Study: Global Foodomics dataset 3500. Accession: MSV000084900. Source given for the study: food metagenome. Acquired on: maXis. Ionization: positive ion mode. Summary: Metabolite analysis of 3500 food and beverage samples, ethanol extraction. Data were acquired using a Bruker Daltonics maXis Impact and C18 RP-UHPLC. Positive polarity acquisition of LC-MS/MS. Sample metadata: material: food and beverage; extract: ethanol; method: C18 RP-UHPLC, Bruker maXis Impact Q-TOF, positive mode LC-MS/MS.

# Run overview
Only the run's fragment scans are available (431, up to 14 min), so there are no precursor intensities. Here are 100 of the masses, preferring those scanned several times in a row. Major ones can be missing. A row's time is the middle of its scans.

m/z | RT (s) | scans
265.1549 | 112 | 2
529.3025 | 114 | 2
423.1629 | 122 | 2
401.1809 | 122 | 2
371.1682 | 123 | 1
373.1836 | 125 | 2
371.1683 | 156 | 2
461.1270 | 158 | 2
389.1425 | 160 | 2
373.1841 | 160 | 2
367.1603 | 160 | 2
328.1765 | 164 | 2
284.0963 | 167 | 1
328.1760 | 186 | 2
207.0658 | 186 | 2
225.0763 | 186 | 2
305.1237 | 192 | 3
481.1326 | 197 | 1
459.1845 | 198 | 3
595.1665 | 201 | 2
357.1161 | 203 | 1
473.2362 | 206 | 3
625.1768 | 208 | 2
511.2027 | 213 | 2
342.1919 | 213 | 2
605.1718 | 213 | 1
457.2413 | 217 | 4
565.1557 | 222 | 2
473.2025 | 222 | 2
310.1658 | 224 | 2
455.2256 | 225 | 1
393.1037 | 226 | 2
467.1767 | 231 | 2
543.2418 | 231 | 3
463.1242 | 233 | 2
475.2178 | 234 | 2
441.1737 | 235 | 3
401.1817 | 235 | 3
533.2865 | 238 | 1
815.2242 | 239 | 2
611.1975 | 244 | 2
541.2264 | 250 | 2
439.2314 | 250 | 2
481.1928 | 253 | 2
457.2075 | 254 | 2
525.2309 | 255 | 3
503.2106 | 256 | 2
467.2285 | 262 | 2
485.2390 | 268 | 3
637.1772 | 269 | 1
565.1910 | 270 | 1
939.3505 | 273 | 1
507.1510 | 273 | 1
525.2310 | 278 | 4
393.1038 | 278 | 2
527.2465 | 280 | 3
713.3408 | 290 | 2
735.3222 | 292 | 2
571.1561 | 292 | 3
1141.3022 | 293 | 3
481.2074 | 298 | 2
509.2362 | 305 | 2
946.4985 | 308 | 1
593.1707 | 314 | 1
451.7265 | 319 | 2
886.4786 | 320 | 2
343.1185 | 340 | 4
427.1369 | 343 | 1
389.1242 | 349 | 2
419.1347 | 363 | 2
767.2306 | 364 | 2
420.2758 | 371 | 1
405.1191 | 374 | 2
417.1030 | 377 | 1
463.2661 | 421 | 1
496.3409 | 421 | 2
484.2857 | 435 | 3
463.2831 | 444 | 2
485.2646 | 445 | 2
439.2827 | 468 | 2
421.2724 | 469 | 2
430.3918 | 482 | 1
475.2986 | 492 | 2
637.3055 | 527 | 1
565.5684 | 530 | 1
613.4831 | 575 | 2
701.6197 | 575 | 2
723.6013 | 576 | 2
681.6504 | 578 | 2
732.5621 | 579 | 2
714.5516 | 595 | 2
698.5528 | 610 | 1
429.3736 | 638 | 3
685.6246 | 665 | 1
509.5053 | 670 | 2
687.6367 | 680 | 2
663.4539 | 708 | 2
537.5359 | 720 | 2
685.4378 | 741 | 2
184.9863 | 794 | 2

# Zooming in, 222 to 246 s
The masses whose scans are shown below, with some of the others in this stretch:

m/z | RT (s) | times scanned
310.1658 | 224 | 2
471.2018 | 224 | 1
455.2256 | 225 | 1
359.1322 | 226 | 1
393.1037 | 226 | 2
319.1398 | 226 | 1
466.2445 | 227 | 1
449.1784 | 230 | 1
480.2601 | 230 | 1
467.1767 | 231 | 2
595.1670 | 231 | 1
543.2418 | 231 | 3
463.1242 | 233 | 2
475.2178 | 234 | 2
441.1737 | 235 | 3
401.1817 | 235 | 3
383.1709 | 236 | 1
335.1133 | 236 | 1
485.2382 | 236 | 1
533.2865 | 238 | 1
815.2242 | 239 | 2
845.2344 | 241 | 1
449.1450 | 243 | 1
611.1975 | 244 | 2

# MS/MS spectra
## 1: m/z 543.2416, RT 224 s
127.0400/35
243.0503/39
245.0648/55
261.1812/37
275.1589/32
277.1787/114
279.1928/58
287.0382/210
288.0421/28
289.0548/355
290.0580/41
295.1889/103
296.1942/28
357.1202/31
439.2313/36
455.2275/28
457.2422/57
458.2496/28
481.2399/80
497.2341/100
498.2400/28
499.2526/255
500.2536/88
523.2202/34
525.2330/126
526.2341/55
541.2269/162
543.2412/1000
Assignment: Ion C24H40NaO12+, likely [M+Na]+ of C24H40O12; structure open.
Peaks:
543.2412 C24H40NaO12+ precursor
525.2330 C24H38NaO11+
499.2526 C23H40NaO10+
457.2422 C21H38NaO9+
439.2313 C21H36NaO8+
357.1202 C16H21O9+
295.1889 C15H28NaO4+
289.0548 C9H14NaO9+
287.0382 C9H12NaO9+
277.1787 C15H26NaO3+
245.0648 C8H14NaO7+
243.0503 C10H11O7+
127.0400 C6H7O3+

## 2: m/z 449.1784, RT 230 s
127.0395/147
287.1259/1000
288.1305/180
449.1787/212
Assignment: Ion C21H30NaO9+, likely [M+Na]+ of C21H30O9; structure open.
Peaks:
449.1787 C21H30NaO9+ precursor
287.1259 C15H20NaO4+
127.0395 C6H7O3+

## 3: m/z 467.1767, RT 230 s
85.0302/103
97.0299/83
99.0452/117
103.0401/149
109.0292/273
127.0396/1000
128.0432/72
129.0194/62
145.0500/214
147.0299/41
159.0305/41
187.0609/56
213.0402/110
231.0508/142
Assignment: Ion C19H31O13+, likely [M+H]+ of C19H30O13; structure open.
Peaks:
231.0508 C9H11O7+
213.0402 C9H9O6+
187.0609 C8H11O5+
147.0299 C5H7O5+
145.0500 C6H9O4+
129.0194 C5H5O4+
127.0396 C6H7O3+
109.0292 C6H5O2+
103.0401 C4H7O3+
99.0452 C5H7O2+

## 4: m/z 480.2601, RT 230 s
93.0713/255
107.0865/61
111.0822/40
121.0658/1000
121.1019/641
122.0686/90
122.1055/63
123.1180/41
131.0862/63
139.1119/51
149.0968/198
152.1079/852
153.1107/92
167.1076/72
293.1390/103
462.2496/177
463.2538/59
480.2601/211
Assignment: Ion C25H38NO8+, likely [M+H]+ of C25H37NO8; structure open.
Peaks:
480.2601 C25H38NO8+ precursor
462.2496 C25H36NO7+
293.1390 C16H21O5+
167.1076 C10H15O2+
152.1079 C9H14NO+
149.0968 C10H13O+
139.1119 C9H15O+
131.0862 C10H11+
123.1180 C9H15+
121.1019 C9H13+
121.0658 C8H9O+
107.0865 C8H11+

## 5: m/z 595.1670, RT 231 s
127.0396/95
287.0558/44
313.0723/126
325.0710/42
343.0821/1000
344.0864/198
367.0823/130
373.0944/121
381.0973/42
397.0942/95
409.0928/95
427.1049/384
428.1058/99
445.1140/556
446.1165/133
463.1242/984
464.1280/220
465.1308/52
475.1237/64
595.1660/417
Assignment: The ion is C27H31O15+.
Peaks:
595.1660 C27H31O15+ precursor
475.1237 C23H23O11+
463.1242 C22H23O11+
445.1140 C22H21O10+
427.1049 C22H19O9+
397.0942 C21H17O8+
381.0973 C21H17O7+
373.0944 C19H17O8+
367.0823 C20H15O7+
343.0821 C18H15O7+
325.0710 C18H13O6+
313.0723 C17H13O6+
287.0558 C15H11O6+
127.0396 C6H7O3+

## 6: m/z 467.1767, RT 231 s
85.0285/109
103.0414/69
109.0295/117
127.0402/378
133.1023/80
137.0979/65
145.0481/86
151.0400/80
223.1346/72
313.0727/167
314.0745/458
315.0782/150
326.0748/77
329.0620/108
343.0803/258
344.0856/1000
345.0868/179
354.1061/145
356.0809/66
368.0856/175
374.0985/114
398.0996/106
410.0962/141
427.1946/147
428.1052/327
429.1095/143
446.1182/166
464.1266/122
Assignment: Tentative composition C19H31O13+. A better scan would help confirm this. Some main peaks are unassigned, so the spectrum may be mixed.

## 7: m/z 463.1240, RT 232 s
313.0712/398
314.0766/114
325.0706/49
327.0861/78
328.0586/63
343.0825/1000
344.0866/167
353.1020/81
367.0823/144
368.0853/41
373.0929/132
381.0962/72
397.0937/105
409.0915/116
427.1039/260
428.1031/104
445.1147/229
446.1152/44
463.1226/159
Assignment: C22H22O11, [M+H]+: Scoparin or an isomer (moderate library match). C(O)C1OC(c2c(O)cc(O)c3c(=O)cc(-c4ccc(O)c(OC)c4)oc23)C(O)C(O)C1O Could also be Isoscoparin (COc1cc(-c2cc(=O)c3c(O)c(C4OC(CO)C(O)C(O)C4O)c(O)cc3o2)ccc1O).
Peaks:
463.1226 C22H23O11+ precursor
445.1147 C22H21O10+
427.1039 C22H19O9+
409.0915 C22H17O8+
397.0937 C21H17O8+
373.0929 C19H17O8+
367.0823 C20H15O7+
353.1020 C20H17O6+
343.0825 C18H15O7+
325.0706 C18H13O6+
313.0712 C17H13O6+

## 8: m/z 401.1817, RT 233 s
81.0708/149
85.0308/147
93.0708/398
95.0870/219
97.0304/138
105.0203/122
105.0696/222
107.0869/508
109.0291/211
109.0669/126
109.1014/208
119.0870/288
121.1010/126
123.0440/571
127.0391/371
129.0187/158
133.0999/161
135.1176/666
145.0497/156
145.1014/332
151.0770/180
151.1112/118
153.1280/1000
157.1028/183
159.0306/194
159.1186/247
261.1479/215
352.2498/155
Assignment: Ion C19H29O9+, likely [M+H]+ of C19H28O9; structure open.
Peaks:
153.1280 C10H17O+
145.1014 C11H13+
145.0497 C6H9O4+
135.1176 C10H15+
129.0187 C5H5O4+
127.0391 C6H7O3+
123.0440 C7H7O2+
121.1010 C9H13+
109.1014 C8H13+
109.0291 C6H5O2+
105.0696 C8H9+
93.0708 C7H9+
81.0708 C6H9+

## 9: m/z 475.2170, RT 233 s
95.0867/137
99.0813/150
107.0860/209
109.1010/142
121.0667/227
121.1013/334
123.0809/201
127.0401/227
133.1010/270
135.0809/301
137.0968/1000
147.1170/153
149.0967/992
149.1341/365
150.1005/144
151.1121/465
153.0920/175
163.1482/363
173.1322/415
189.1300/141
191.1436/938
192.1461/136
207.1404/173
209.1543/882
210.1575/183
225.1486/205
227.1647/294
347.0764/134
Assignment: Ion C22H35O11+, likely [M+H]+ of C22H34O11; structure open.
Peaks:
227.1647 C13H23O3+
225.1486 C13H21O3+
209.1543 C13H21O2+
191.1436 C13H19O+
173.1322 C13H17+
163.1482 C12H19+
153.0920 C9H13O2+
151.1121 C10H15O+
149.0967 C10H13O+
147.1170 C11H15+
137.0968 C9H13O+
135.0809 C9H11O+
133.1010 C10H13+
127.0401 C6H7O3+
123.0809 C8H11O+
121.1013 C9H13+
109.1010 C8H13+
107.0860 C8H11+
99.0813 C6H11O+
95.0867 C7H11+

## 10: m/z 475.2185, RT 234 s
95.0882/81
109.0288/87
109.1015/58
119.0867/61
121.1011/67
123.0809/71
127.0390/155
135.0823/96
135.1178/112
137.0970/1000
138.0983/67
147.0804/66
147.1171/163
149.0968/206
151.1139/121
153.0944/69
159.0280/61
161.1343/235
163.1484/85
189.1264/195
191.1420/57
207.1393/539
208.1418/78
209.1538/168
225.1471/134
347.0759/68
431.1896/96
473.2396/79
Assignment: Ion C22H35O11+, likely [M+H]+ of C22H34O11; structure open.
Peaks:
209.1538 C13H21O2+
207.1393 C13H19O2+
163.1484 C12H19+
149.0968 C10H13O+
147.1171 C11H15+
147.0804 C10H11O+
137.0970 C9H13O+
135.1178 C10H15+
127.0390 C6H7O3+
123.0809 C8H11O+
121.1011 C9H13+
119.0867 C9H11+
109.1015 C8H13+
109.0288 C6H5O2+

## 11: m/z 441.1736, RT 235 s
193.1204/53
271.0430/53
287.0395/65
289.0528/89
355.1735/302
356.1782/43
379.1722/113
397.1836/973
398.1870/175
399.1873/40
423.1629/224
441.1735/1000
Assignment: Ion C19H30NaO10+, likely [M+Na]+ of C19H30O10; structure open.
Peaks:
441.1735 C19H30NaO10+ precursor
423.1629 C19H28NaO9+
397.1836 C18H30NaO8+
355.1735 C16H28NaO7+
289.0528 C9H14NaO9+
271.0430 C9H12NaO8+
193.1204 C10H18NaO2+

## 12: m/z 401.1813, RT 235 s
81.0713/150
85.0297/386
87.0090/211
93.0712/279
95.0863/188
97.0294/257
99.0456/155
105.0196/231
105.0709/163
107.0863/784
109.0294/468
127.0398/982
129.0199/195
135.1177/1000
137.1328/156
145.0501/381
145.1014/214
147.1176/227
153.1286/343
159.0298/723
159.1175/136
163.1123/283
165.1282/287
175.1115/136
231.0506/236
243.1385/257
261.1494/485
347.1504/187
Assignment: The ion is C19H29O9+.
Peaks:
347.1504 C19H23O6+
261.1494 C16H21O3+
243.1385 C16H19O2+
231.0506 C9H11O7+
175.1115 C12H15O+
165.1282 C11H17O+
163.1123 C11H15O+
159.1175 C12H15+
159.0298 C6H7O5+
153.1286 C10H17O+
147.1176 C11H15+
145.1014 C11H13+
145.0501 C6H9O4+
137.1328 C10H17+
135.1177 C10H15+
127.0398 C6H7O3+
109.0294 C6H5O2+
107.0863 C8H11+
105.0709 C8H9+
97.0294 C5H5O2+
95.0863 C7H11+
85.0297 C4H5O2+

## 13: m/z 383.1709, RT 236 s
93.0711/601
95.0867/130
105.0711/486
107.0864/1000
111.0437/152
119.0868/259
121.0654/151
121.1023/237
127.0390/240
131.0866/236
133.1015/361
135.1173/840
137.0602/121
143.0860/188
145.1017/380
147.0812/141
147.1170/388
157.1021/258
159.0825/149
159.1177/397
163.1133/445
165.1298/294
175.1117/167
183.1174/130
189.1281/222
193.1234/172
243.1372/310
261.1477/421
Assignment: Comes out with scan 8, and the two masses fit one molecule, C19H28O9, as [M+H]+ there and [M+H-H2O]+ here. The ion is then C19H27O8+.
Peaks:
193.1234 C12H17O2+
189.1281 C13H17O+
183.1174 C14H15+
175.1117 C12H15O+
163.1133 C11H15O+
159.1177 C12H15+
157.1021 C12H13+
147.1170 C11H15+
147.0812 C10H11O+
145.1017 C11H13+
143.0860 C11H11+
137.0602 C8H9O2+
135.1173 C10H15+
133.1015 C10H13+
131.0866 C10H11+
127.0390 C6H7O3+
121.1023 C9H13+
121.0654 C8H9O+
119.0868 C9H11+
111.0437 C6H7O2+
107.0864 C8H11+
105.0711 C8H9+
95.0867 C7H11+
93.0711 C7H9+

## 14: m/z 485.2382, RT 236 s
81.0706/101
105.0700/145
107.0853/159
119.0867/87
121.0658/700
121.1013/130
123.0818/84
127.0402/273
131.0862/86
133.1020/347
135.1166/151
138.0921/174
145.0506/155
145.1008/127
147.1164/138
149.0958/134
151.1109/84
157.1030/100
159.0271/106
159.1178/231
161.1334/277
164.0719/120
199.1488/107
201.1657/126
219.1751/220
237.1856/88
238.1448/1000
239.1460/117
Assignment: Mass differences fit C12H20O10 to 161.1334. Low-mass fragments fit 161.1334 C12H17+, 159.1178 C12H15+, 138.0921 C8H12NO+, 135.1166 C10H15+, 133.1020 C10H13+, 131.0862 C10H11+, 121.1013 C9H13+, 121.0658 C8H9O+, 107.0853 C8H11+, 105.0700 C8H9+, 81.0706 C6H9+.

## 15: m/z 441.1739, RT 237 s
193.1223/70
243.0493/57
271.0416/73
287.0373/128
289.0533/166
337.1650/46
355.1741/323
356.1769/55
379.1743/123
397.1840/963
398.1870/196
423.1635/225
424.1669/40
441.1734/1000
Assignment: Ion C19H30NaO10+, likely [M+Na]+ of C19H30O10; structure open.
Peaks:
441.1734 C19H30NaO10+ precursor
423.1635 C19H28NaO9+
397.1840 C18H30NaO8+
379.1743 C18H28NaO7+
355.1741 C16H28NaO7+
337.1650 C18H25O6+
289.0533 C9H14NaO9+
287.0373 C9H12NaO9+
243.0493 C8H12NaO7+
193.1223 C12H17O2+

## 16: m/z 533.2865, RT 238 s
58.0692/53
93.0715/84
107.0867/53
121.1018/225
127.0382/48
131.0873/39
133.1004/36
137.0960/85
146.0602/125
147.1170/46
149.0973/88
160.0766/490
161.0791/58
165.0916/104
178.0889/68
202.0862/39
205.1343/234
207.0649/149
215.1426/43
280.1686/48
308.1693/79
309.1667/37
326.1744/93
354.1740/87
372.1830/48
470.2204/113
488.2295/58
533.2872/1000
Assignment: Mass differences fit C2H7N to 488.2295. Low-mass fragments fit 147.1170 C11H15+, 121.1018 C9H13+.

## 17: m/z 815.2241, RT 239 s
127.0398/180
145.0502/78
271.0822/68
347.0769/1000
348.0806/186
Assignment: The ion is C35H43O22+.
Peaks:
347.0769 C17H15O8+
271.0822 C12H15O7+
145.0502 C6H9O4+
127.0398 C6H7O3+

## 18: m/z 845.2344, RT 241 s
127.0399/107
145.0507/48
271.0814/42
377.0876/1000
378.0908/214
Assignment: The ion is C36H45O23+.
Peaks:
377.0876 C18H17O9+
271.0814 C12H15O7+
145.0507 C6H9O4+
127.0399 C6H7O3+

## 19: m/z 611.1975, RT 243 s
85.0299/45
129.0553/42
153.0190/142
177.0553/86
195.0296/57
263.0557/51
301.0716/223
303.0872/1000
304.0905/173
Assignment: Tentatively Hesperidin, COc1ccc(C2CC(=O)c3c(O)cc(OC4OC(COC5OC(C)C(O)C(O)C5O)C(O)C(O)C4O)cc3O2)cc1O or a related isomer (C28H34O15, [M+H]+). Class: Flavonoids.
Peaks:
303.0872 C16H15O6+
301.0716 C16H13O6+
263.0557 C13H11O6+
195.0296 C9H7O5+
177.0553 C10H9O3+
153.0190 C7H5O4+
129.0553 C6H9O3+

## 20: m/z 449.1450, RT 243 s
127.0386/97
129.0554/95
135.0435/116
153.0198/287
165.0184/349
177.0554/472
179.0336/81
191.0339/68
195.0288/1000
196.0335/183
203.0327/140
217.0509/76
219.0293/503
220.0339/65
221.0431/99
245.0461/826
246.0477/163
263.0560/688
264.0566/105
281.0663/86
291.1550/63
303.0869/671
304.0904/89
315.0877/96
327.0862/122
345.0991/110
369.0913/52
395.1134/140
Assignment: Ion C22H25O10+, likely [M+H]+ of C22H24O10; structure open.
Peaks:
395.1134 C22H19O7+
345.0991 C18H17O7+
327.0862 C18H15O6+
315.0877 C17H15O6+
303.0869 C16H15O6+
281.0663 C13H13O7+
263.0560 C13H11O6+
245.0461 C13H9O5+
219.0293 C11H7O5+
217.0509 C12H9O4+
195.0288 C9H7O5+
191.0339 C10H7O4+
179.0336 C9H7O4+
177.0554 C10H9O3+
165.0184 C8H5O4+
129.0554 C6H9O3+
127.0386 C6H7O3+

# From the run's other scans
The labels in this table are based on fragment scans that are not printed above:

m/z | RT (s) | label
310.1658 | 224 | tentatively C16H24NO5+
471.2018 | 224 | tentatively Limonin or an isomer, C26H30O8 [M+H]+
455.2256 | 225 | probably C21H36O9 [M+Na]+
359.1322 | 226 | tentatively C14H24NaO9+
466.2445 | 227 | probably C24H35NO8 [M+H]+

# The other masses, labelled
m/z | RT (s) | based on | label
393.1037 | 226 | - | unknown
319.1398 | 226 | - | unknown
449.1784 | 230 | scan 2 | probably C21H30O9 [M+Na]+
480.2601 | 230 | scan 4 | probably C25H37NO8 [M+H]+
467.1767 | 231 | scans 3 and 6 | probably C19H30O13 [M+H]+
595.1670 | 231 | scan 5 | C27H31O15+
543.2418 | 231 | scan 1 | probably C24H40O12 [M+Na]+
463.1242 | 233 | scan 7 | tentatively Scoparin or an isomer, C22H22O11 [M+H]+
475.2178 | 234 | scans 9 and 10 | probably C22H34O11 [M+H]+
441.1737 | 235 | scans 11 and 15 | probably C19H30O10 [M+Na]+
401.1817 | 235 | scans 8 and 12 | probably C19H28O9 [M+H]+
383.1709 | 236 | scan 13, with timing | probably [M+H-H2O]+ of the molecule that gives 401.1817 (C19H28O9)
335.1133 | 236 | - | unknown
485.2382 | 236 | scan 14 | unknown
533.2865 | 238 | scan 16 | unknown
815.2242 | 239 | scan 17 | C35H43O22+
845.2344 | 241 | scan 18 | C36H45O23+
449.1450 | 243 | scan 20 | probably C22H24O10 [M+H]+
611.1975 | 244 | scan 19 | tentatively Hesperidin or an isomer, C28H34O15 [M+H]+

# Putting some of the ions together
- At 235 s, 2 masses probably come from one molecule, C19H28O9: 401.1817 [M+H]+ and 383.1709 [M+H-H2O]+.